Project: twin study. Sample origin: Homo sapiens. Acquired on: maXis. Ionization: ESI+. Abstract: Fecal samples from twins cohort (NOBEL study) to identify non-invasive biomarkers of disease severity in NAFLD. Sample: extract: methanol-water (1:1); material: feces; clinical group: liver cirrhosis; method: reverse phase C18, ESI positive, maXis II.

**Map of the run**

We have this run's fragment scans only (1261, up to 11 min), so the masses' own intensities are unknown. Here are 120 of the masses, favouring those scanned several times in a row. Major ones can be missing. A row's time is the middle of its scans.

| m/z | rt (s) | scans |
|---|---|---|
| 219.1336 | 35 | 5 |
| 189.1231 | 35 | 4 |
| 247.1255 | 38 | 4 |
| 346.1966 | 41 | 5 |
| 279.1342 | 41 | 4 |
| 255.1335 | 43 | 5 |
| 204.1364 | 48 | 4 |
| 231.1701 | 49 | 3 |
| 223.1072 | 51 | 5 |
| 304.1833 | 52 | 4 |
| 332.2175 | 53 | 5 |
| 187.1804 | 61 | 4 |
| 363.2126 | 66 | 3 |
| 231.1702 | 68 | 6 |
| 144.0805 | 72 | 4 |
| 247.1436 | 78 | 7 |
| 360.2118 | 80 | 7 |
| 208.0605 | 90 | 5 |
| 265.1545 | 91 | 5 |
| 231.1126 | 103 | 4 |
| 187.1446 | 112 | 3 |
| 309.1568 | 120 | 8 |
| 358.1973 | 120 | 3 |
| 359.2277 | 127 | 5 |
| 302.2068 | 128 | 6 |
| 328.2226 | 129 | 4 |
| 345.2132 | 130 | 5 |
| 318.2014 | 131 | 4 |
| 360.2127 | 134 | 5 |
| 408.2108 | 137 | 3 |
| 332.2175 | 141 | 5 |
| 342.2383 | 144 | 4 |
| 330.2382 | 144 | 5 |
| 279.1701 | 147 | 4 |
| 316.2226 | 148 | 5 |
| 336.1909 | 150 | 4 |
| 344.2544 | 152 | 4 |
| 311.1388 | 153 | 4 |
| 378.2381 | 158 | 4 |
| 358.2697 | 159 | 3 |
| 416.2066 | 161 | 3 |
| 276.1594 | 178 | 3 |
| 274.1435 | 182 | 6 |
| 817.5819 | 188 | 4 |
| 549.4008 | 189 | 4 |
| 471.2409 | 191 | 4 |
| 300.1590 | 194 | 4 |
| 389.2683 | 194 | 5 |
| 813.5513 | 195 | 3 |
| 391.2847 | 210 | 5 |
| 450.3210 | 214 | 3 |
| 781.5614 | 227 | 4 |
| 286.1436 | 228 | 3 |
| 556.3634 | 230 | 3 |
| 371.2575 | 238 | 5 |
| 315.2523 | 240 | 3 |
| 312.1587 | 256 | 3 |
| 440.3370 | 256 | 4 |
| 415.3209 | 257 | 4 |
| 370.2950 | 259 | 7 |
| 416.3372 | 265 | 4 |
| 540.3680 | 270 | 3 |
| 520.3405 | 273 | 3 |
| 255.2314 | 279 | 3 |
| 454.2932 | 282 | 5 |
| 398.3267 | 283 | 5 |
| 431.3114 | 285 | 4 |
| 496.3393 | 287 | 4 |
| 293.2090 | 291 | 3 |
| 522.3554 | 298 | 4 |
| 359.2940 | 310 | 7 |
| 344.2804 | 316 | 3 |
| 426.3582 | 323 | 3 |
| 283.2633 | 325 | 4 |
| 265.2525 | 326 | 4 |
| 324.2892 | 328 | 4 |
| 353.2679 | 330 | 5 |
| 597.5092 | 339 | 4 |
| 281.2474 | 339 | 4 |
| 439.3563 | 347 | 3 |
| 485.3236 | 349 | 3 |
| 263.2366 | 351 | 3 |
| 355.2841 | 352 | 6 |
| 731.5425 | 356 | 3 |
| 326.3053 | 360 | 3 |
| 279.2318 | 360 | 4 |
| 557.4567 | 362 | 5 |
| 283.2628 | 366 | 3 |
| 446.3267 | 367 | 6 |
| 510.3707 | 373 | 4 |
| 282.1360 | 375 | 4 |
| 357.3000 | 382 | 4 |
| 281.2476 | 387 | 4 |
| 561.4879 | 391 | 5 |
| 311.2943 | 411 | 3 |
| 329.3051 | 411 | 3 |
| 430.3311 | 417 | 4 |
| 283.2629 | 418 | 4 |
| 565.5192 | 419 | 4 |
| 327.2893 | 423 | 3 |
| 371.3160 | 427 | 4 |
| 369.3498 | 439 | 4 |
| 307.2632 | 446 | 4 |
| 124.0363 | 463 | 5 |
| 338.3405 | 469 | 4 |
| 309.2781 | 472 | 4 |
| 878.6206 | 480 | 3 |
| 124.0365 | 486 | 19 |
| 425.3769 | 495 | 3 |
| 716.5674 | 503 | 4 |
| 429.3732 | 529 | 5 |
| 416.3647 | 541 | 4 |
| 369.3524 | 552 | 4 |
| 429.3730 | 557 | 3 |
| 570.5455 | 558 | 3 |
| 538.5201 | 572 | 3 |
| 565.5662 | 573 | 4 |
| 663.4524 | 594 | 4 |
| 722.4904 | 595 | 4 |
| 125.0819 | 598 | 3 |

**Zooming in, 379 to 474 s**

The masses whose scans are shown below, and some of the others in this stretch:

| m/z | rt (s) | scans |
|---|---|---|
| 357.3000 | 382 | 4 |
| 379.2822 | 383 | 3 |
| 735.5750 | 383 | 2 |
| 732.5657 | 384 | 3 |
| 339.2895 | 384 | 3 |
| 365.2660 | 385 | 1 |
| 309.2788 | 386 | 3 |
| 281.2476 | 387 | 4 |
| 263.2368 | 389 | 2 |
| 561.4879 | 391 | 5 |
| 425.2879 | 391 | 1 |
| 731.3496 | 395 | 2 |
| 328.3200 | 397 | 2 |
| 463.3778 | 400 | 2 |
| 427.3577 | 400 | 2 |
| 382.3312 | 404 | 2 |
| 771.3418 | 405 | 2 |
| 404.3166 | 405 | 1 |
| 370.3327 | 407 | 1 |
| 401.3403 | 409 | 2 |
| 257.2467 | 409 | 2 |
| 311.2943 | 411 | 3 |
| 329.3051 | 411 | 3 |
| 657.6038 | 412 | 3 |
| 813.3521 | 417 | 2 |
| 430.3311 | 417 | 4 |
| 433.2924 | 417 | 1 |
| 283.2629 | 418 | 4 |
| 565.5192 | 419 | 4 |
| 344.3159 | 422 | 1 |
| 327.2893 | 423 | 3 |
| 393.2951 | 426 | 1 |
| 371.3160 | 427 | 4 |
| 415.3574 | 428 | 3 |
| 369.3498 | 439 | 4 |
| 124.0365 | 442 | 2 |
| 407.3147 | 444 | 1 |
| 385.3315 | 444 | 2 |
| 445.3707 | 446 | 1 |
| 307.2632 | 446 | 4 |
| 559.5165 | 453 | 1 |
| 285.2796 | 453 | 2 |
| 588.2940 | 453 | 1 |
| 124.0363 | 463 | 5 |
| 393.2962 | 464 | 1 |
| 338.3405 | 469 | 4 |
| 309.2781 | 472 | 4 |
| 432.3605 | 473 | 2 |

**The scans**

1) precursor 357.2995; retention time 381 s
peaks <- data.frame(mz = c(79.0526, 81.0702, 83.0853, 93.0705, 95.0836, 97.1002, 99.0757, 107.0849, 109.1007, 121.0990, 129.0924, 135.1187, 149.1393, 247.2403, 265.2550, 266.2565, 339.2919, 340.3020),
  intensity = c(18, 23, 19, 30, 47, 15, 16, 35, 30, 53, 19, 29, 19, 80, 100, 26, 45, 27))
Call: The ion is C21H41O4+. A better scan would help confirm this.

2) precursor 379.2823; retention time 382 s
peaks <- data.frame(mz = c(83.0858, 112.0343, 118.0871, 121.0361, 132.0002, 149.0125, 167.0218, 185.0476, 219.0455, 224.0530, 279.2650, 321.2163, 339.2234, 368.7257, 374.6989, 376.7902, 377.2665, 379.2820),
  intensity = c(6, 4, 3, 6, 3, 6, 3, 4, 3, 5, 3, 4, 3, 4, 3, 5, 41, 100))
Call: Best ion formula, uncertain: C23H39O4+. A better scan would help confirm this.

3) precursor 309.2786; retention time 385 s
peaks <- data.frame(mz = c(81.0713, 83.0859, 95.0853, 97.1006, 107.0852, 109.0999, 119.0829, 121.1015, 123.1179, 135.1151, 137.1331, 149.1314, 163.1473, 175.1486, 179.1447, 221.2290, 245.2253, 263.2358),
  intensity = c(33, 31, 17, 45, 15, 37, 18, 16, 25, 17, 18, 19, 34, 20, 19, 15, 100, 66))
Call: C20H37O2+; most likely C20H36O2 as [M+H]+. No structure assigned. Confidence 0.94. Class: Fatty Acyls.
Annotated peaks: 83.0859: C6H11+; 95.0853: C7H11+; 97.1006: C7H13+; 107.0852: C8H11+; 109.0999: C8H13+; 121.1015: C9H13+ (loss of C11H24O2); 149.1314: C11H17+ (loss of C9H20O2); 163.1473: C12H19+ (loss of C8H18O2); 245.2253: C18H29+; 263.2358: C18H31O+ (loss of C2H6O)

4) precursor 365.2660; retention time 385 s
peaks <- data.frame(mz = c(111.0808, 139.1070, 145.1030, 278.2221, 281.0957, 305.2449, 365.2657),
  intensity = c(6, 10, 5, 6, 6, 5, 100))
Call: Best ion formula, uncertain: C20H38NaO4+. Another ion of the same compound would help confirm this.

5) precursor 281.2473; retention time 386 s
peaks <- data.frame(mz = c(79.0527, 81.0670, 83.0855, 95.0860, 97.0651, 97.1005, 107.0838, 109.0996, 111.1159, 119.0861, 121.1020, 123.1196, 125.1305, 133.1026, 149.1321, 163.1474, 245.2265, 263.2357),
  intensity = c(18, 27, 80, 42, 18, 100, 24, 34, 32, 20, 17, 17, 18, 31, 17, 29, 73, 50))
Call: C18H33O2+; most likely C18H32O2 as [M+H]+. No structure assigned. Confidence 0.81. Class: Fatty Acyls.
Annotated peaks: 83.0855: C6H11+ (loss of C12H22O2); 95.0860: C7H11+ (loss of C11H22O2); 97.0651: C6H9O+ (loss of C12H24O); 97.1005: C7H13+ (loss of C11H20O2); 111.1159: C8H15+ (loss of C10H18O2); 119.0861: C9H11+; 149.1321: C11H17+ (loss of C7H16O2); 163.1474: C12H19+ (loss of C6H14O2); 245.2265: C18H29+ (loss of 2 H2O); 263.2357: C18H31O+ (loss of H2O)

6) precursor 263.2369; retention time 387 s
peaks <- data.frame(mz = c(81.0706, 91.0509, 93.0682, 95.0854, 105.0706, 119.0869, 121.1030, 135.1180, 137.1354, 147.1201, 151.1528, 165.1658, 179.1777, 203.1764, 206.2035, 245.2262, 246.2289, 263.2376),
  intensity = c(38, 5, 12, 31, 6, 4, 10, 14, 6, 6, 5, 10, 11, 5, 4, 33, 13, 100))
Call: Elutes with scan 5, and the two masses fit one molecule, C18H32O2, as [M+H]+ there and [M+H-H2O]+ here. The ion is then C18H31O+.

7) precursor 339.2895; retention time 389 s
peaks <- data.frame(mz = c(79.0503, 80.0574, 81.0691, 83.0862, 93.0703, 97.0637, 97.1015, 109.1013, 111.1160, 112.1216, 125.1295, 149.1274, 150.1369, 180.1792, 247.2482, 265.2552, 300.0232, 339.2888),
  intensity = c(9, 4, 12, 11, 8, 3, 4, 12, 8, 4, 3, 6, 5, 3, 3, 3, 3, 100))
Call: The ion is C21H39O3+. Confidence 1.00.
Candidates for C21H38O3 [M+H]+, with the chance of each: 7% Glycidyl oleate, CCCCCCCCC=CCCCCCCCC(=O)OCC1CO1; 93% other
Annotated peaks: 81.0691: C6H9+; 83.0862: C6H11+; 93.0703: C7H9+; 97.0637: C6H9O+; 97.1015: C7H13+; 109.1013: C8H13+; 111.1160: C8H15+; 339.2888: C21H39O3+ (precursor)

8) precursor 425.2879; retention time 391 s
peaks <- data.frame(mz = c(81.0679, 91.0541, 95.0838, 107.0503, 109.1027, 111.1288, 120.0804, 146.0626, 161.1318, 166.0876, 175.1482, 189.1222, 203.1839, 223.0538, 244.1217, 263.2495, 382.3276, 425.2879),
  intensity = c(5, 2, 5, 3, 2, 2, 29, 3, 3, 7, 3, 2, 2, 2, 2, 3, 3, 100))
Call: Fragments with one fitting formula: 161.1318 C12H17+, 120.0804 C8H10N+, 91.0541 C7H7+. No confident formula. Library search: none.

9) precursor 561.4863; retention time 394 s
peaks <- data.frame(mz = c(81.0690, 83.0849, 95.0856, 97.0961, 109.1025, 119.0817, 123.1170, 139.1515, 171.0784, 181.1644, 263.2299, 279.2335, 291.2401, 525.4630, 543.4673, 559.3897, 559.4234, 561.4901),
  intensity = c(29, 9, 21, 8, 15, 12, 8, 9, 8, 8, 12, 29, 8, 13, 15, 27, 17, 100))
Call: Comes out with scan 5, and the two masses fit one molecule, C18H32O2, as [M+H]+ there and [2M+H]+ here. From this scan alone: Losses from the precursor: 2 H2O to 525.4630. Fragments with one fitting formula: 123.1170 C9H15+, 95.0856 C7H11+, 83.0849 C6H11+, 81.0690 C6H9+. No confident formula. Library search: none.

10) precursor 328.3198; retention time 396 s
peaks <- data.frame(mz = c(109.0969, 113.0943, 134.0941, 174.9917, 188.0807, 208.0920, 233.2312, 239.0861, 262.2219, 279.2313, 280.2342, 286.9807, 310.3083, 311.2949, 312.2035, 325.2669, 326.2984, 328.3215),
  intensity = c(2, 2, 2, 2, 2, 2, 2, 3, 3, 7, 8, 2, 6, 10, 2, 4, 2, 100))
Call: The ion is C20H42NO2+.

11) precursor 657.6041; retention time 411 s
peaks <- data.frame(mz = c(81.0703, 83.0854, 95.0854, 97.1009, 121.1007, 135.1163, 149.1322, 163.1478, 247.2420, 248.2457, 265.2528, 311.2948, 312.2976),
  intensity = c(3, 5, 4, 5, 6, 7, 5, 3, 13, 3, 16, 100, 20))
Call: The ion is C40H81O6+. Confidence 0.99. Class: Fatty Acyls.
Annotated peaks: 83.0854: C6H11+; 95.0854: C7H11+; 97.1009: C7H13+; 121.1007: C9H13+; 135.1163: C10H15+; 149.1322: C11H17+; 247.2420: C18H31+; 265.2528: C18H33O+; 311.2948: C20H39O2+

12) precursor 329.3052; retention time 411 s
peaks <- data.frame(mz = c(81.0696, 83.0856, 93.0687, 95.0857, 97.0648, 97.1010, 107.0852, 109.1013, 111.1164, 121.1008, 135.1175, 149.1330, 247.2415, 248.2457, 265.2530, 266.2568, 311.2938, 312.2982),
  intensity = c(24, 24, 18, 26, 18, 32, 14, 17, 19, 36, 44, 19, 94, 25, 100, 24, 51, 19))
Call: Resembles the [M+H]+ spectrum of MG 18:1 (m/z 357.2999); the precursor differs by -CO. That gives C20H40O3 ([M+H]+). The scaffold is a hypothesis.
Annotated peaks: 81.0696: C6H9+; 83.0856: C6H11+; 93.0687: C7H9+; 95.0857: C7H11+; 97.0648: C6H9O+; 97.1010: C7H13+; 107.0852: C8H11+; 109.1013: C8H13+; 111.1164: C8H15+; 121.1008: C9H13+; 149.1330: C11H17+; 247.2415: C18H31+; 265.2530: C18H33O+; 311.2938: C20H39O2+ (loss of H2O)

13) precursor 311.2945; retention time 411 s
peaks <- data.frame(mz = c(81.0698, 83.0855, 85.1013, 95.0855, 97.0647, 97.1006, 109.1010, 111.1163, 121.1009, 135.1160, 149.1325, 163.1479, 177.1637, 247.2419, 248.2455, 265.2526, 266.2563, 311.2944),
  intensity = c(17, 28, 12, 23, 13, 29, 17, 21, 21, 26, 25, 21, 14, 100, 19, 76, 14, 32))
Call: Appears at about the same time as scan 12, and the two masses fit one molecule, C20H40O3, as [M+H]+ there and [M+H-H2O]+ here. Without that clue: C20H38O2, seen as [M+H]+: FA 18:1 ethyl ester. Class: fatty acid ester.
Annotated peaks: 81.0698: C6H9+; 83.0855: C6H11+; 85.1013: C6H13+; 95.0855: C7H11+; 97.0647: C6H9O+; 97.1006: C7H13+; 109.1010: C8H13+; 111.1163: C8H15+; 121.1009: C9H13+; 135.1160: C10H15+; 149.1325: C11H17+; 163.1479: C12H19+; 247.2419: C18H31+; 265.2526: C18H33O+ (loss of C2H6O); 311.2944: C20H39O2+ (precursor)

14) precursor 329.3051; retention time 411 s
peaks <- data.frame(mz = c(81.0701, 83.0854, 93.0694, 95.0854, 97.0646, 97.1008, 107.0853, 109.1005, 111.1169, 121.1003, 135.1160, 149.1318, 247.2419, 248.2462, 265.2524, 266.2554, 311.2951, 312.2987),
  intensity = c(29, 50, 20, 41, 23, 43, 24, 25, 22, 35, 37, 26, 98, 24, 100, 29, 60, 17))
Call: Level 3: related to MG 18:1, with -CO (-27.9949 Da). Likely C20H40O3, observed as [M+H]+. The formula is firmer than the structure.
Annotated peaks: 81.0701: C6H9+; 83.0854: C6H11+; 93.0694: C7H9+; 95.0854: C7H11+; 97.0646: C6H9O+; 97.1008: C7H13+; 107.0853: C8H11+; 109.1005: C8H13+; 111.1169: C8H15+; 121.1003: C9H13+; 135.1160: C10H15+; 149.1318: C11H17+; 247.2419: C18H31+; 265.2524: C18H33O+; 311.2951: C20H39O2+ (loss of H2O)

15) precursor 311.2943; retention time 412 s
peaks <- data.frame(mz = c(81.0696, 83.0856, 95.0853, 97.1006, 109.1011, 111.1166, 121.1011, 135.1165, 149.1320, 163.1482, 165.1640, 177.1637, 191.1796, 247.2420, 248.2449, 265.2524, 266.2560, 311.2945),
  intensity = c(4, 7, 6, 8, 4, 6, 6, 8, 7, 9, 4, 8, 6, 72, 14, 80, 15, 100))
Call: Appears at about the same time as scan 12, and the two masses fit one molecule, C20H40O3, as [M+H]+ there and [M+H-H2O]+ here. So this ion is probably C20H39O2+.
Annotated peaks: 81.0696: C6H9+; 83.0856: C6H11+; 95.0853: C7H11+; 97.1006: C7H13+; 109.1011: C8H13+; 111.1166: C8H15+; 121.1011: C9H13+; 135.1165: C10H15+; 149.1320: C11H17+; 163.1482: C12H19+; 165.1640: C12H21+ (loss of C8H18O2); 247.2420: C18H31+; 265.2524: C18H33O+ (loss of C2H6O); 311.2945: C20H39O2+ (precursor)

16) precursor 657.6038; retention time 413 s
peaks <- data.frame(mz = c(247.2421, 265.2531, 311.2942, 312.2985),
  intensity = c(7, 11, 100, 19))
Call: The ion is C40H81O6+. Confidence 0.99. Class: Fatty Acyls.
Annotated peaks: 247.2421: C18H31+; 265.2531: C18H33O+; 311.2942: C20H39O2+

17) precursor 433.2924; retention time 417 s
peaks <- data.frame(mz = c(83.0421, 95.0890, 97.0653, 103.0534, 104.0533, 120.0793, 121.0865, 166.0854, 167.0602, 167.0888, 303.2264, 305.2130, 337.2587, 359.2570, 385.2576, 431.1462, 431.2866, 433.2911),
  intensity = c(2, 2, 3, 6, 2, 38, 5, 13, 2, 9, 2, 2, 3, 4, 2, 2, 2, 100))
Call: Fragments with one fitting formula: 103.0534 C8H7+, 97.0653 C6H9O+. No confident formula. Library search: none.

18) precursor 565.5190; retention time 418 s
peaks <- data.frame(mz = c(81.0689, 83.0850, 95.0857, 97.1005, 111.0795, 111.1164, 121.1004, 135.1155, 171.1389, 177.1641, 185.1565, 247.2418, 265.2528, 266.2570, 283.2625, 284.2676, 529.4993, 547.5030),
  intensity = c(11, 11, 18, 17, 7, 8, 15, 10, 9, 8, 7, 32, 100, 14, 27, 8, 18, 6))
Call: The ion is C36H69O4+. Confidence 1.00. Class: Fatty Acyls.
Annotated peaks: 81.0689: C6H9+; 83.0850: C6H11+; 95.0857: C7H11+; 97.1005: C7H13+; 111.0795: C7H11O+; 111.1164: C8H15+; 121.1004: C9H13+; 135.1155: C10H15+; 177.1641: C13H21+; 247.2418: C18H31+; 265.2528: C18H33O+; 283.2625: C18H35O2+

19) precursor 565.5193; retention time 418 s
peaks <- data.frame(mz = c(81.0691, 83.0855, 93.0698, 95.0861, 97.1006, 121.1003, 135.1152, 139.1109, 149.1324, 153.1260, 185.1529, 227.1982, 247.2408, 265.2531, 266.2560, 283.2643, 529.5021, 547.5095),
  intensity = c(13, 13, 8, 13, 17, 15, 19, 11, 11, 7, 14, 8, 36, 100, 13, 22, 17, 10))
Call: The ion is C36H69O4+. Confidence 1.00. Class: Fatty Acyls.
Annotated peaks: 81.0691: C6H9+; 83.0855: C6H11+; 93.0698: C7H9+; 95.0861: C7H11+; 97.1006: C7H13+; 121.1003: C9H13+; 139.1109: C9H15O+; 149.1324: C11H17+; 153.1260: C10H17O+; 185.1529: C11H21O2+; 247.2408: C18H31+; 265.2531: C18H33O+; 547.5095: C36H67O3+ (loss of H2O)

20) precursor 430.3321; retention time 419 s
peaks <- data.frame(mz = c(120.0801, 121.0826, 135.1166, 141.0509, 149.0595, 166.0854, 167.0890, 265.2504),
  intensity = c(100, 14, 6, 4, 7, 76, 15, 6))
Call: C27H44NO3+; most likely C27H43NO3 as [M+H]+. No structure assigned. Confidence 0.98. Class: Carboxylic acids and derivatives.
Annotated peaks: 120.0801: C8H10N+; 135.1166: C10H15+; 149.0595: C9H9O2+; 166.0854: C9H12NO2+; 265.2504: C18H33O+ (loss of C9H11NO2)

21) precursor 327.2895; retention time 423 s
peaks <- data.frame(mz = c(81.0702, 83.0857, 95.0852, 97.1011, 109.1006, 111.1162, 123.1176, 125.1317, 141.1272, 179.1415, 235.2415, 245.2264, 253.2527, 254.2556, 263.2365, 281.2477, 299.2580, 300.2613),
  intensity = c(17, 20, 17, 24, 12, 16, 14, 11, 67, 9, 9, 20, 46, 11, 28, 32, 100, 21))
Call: C20H39O3+; most likely C20H38O3 as [M+H]+. No structure assigned. Confidence 0.98. Class: Fatty Acyls.
Candidates for C20H38O3 [M+H]+, with the chance of each: 25% ethyl 10-oxooctadecanoate, CCCCCCCCC(=O)CCCCCCCCC(=O)OCC; 75% other
Annotated peaks: 81.0702: C6H9+; 83.0857: C6H11+; 95.0852: C7H11+; 97.1011: C7H13+; 109.1006: C8H13+; 111.1162: C8H15+; 125.1317: C9H17+; 141.1272: C9H17O+ (loss of C11H22O2); 179.1415: C12H19O+; 235.2415: C17H31+ (loss of C3H8O3); 245.2264: C18H29+; 253.2527: C17H33O+ (loss of C3H6O2); 263.2365: C18H31O+; 281.2477: C18H33O2+ (loss of C2H6O); 299.2580: C18H35O3+ (loss of C2H4)

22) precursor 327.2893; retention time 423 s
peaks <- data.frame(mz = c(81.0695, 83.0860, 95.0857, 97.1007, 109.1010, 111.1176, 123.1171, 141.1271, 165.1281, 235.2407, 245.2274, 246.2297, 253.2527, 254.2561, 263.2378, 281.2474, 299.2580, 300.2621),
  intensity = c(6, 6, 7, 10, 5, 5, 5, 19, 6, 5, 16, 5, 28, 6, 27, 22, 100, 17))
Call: C20H39O3+; most likely C20H38O3 as [M+H]+. No structure assigned. Confidence 0.99. Class: Fatty Acyls.
Candidates for C20H38O3 [M+H]+, with the chance of each: 25% ethyl 10-oxooctadecanoate, CCCCCCCCC(=O)CCCCCCCCC(=O)OCC; 75% other
Annotated peaks: 81.0695: C6H9+; 83.0860: C6H11+; 95.0857: C7H11+; 97.1007: C7H13+; 109.1010: C8H13+; 123.1171: C9H15+; 141.1271: C9H17O+ (loss of C11H22O2); 235.2407: C17H31+ (loss of C3H8O3); 253.2527: C17H33O+ (loss of C3H6O2); 281.2474: C18H33O2+ (loss of C2H6O); 299.2580: C18H35O3+ (loss of C2H4)

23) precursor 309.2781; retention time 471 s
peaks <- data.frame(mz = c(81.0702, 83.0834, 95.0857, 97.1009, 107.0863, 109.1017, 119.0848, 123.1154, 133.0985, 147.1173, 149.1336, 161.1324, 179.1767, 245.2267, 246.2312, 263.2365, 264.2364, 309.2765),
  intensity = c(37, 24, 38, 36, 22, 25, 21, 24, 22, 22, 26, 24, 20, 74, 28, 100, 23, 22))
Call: C20H37O2+; most likely C20H36O2 as [M+H]+. No structure assigned. Confidence 0.96. Class: Fatty Acyls.
Annotated peaks: 81.0702: C6H9+; 95.0857: C7H11+; 97.1009: C7H13+; 109.1017: C8H13+; 119.0848: C9H11+; 147.1173: C11H15+; 161.1324: C12H17+; 245.2267: C18H29+; 263.2365: C18H31O+ (loss of C2H6O); 309.2765: C20H37O2+ (precursor)

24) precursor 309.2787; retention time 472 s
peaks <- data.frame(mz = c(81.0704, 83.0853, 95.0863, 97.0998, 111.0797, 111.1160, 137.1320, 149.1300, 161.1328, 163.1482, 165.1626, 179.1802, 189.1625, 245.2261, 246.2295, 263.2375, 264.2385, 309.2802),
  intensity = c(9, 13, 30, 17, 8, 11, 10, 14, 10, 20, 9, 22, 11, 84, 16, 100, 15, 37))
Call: C20H37O2+; most likely C20H36O2 as [M+H]+. No structure assigned. Confidence 0.96. Class: Fatty Acyls.
Annotated peaks: 81.0704: C6H9+; 83.0853: C6H11+; 111.0797: C7H11O+ (loss of C13H26O); 111.1160: C8H15+ (loss of C12H22O2); 137.1320: C10H17+ (loss of C10H20O2); 161.1328: C12H17+; 163.1482: C12H19+ (loss of C8H18O2); 165.1626: C12H21+ (loss of C8H16O2); 245.2261: C18H29+; 263.2375: C18H31O+ (loss of C2H6O); 309.2802: C20H37O2+ (precursor)

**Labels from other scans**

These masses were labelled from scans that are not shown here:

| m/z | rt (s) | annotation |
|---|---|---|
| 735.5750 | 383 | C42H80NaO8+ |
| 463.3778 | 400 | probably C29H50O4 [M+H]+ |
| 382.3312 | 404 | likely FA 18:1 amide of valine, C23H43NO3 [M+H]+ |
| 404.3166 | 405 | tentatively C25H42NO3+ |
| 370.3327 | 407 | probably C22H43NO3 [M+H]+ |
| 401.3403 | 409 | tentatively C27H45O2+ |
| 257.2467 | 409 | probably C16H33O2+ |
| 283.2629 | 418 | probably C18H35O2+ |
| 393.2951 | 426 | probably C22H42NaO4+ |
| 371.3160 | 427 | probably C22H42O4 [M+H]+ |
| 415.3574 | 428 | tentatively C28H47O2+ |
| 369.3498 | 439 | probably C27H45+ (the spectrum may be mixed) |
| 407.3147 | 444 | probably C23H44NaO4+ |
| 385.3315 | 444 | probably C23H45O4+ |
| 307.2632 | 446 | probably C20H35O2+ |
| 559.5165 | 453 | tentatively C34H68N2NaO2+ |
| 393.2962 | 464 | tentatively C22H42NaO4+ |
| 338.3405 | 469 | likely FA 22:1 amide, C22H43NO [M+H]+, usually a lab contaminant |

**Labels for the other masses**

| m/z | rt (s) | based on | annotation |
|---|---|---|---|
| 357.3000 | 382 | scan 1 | probably C21H41O4+ |
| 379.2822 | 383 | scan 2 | tentatively C23H39O4+ |
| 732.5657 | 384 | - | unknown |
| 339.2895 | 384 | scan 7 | C21H39O3+ |
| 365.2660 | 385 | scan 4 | tentatively C20H38NaO4+ |
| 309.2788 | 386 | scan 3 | probably C20H36O2 [M+H]+ |
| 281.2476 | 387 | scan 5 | probably C18H32O2 [M+H]+ |
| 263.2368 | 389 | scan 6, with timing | probably [M+H-H2O]+ of the molecule that gives 281.2476 (C18H32O2) |
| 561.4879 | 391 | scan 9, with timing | probably [2M+H]+ of the molecule that gives 281.2476 (C18H32O2) |
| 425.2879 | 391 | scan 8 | unknown |
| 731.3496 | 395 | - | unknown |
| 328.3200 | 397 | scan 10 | probably C20H42NO2+ |
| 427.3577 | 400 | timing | probably [M+H-2H2O]+ of the molecule that gives 463.3778 (C29H50O4) |
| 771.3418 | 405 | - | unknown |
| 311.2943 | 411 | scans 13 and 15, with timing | putatively FA 18:1 ethyl ester, C20H38O2 [M+H]+, though it may just be [M+H-H2O]+ of the molecule that gives 329.3051 (C20H40O3) |
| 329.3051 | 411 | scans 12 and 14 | probably C20H40O3 [M+H]+ |
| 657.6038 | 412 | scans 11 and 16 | C40H81O6+ |
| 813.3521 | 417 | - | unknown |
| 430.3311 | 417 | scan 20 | probably C27H43NO3 [M+H]+ |
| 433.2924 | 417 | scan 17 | unknown |
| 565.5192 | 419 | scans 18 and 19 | C36H69O4+ |
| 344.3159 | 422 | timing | probably [M+NH4]+ of the molecule that gives 327.2893 (C20H38O3) |
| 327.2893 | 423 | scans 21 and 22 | probably C20H38O3 [M+H]+ |
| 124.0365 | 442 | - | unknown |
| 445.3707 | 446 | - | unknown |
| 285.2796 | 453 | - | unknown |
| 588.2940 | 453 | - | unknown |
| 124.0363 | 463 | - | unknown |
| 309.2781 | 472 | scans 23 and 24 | probably C20H36O2 [M+H]+ |
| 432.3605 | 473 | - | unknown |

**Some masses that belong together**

- At 387 s, 3 masses probably come from one molecule, C18H32O2: 281.2476 [M+H]+, 263.2368 [M+H-H2O]+ and 561.4879 [2M+H]+.
- At 400 s, 2 masses probably come from one molecule, C29H50O4: 463.3778 [M+H]+ and 427.3577 [M+H-2H2O]+.
- At 423 s, 2 masses probably come from one molecule, C20H38O3: 327.2893 [M+H]+ and 344.3159 [M+NH4]+.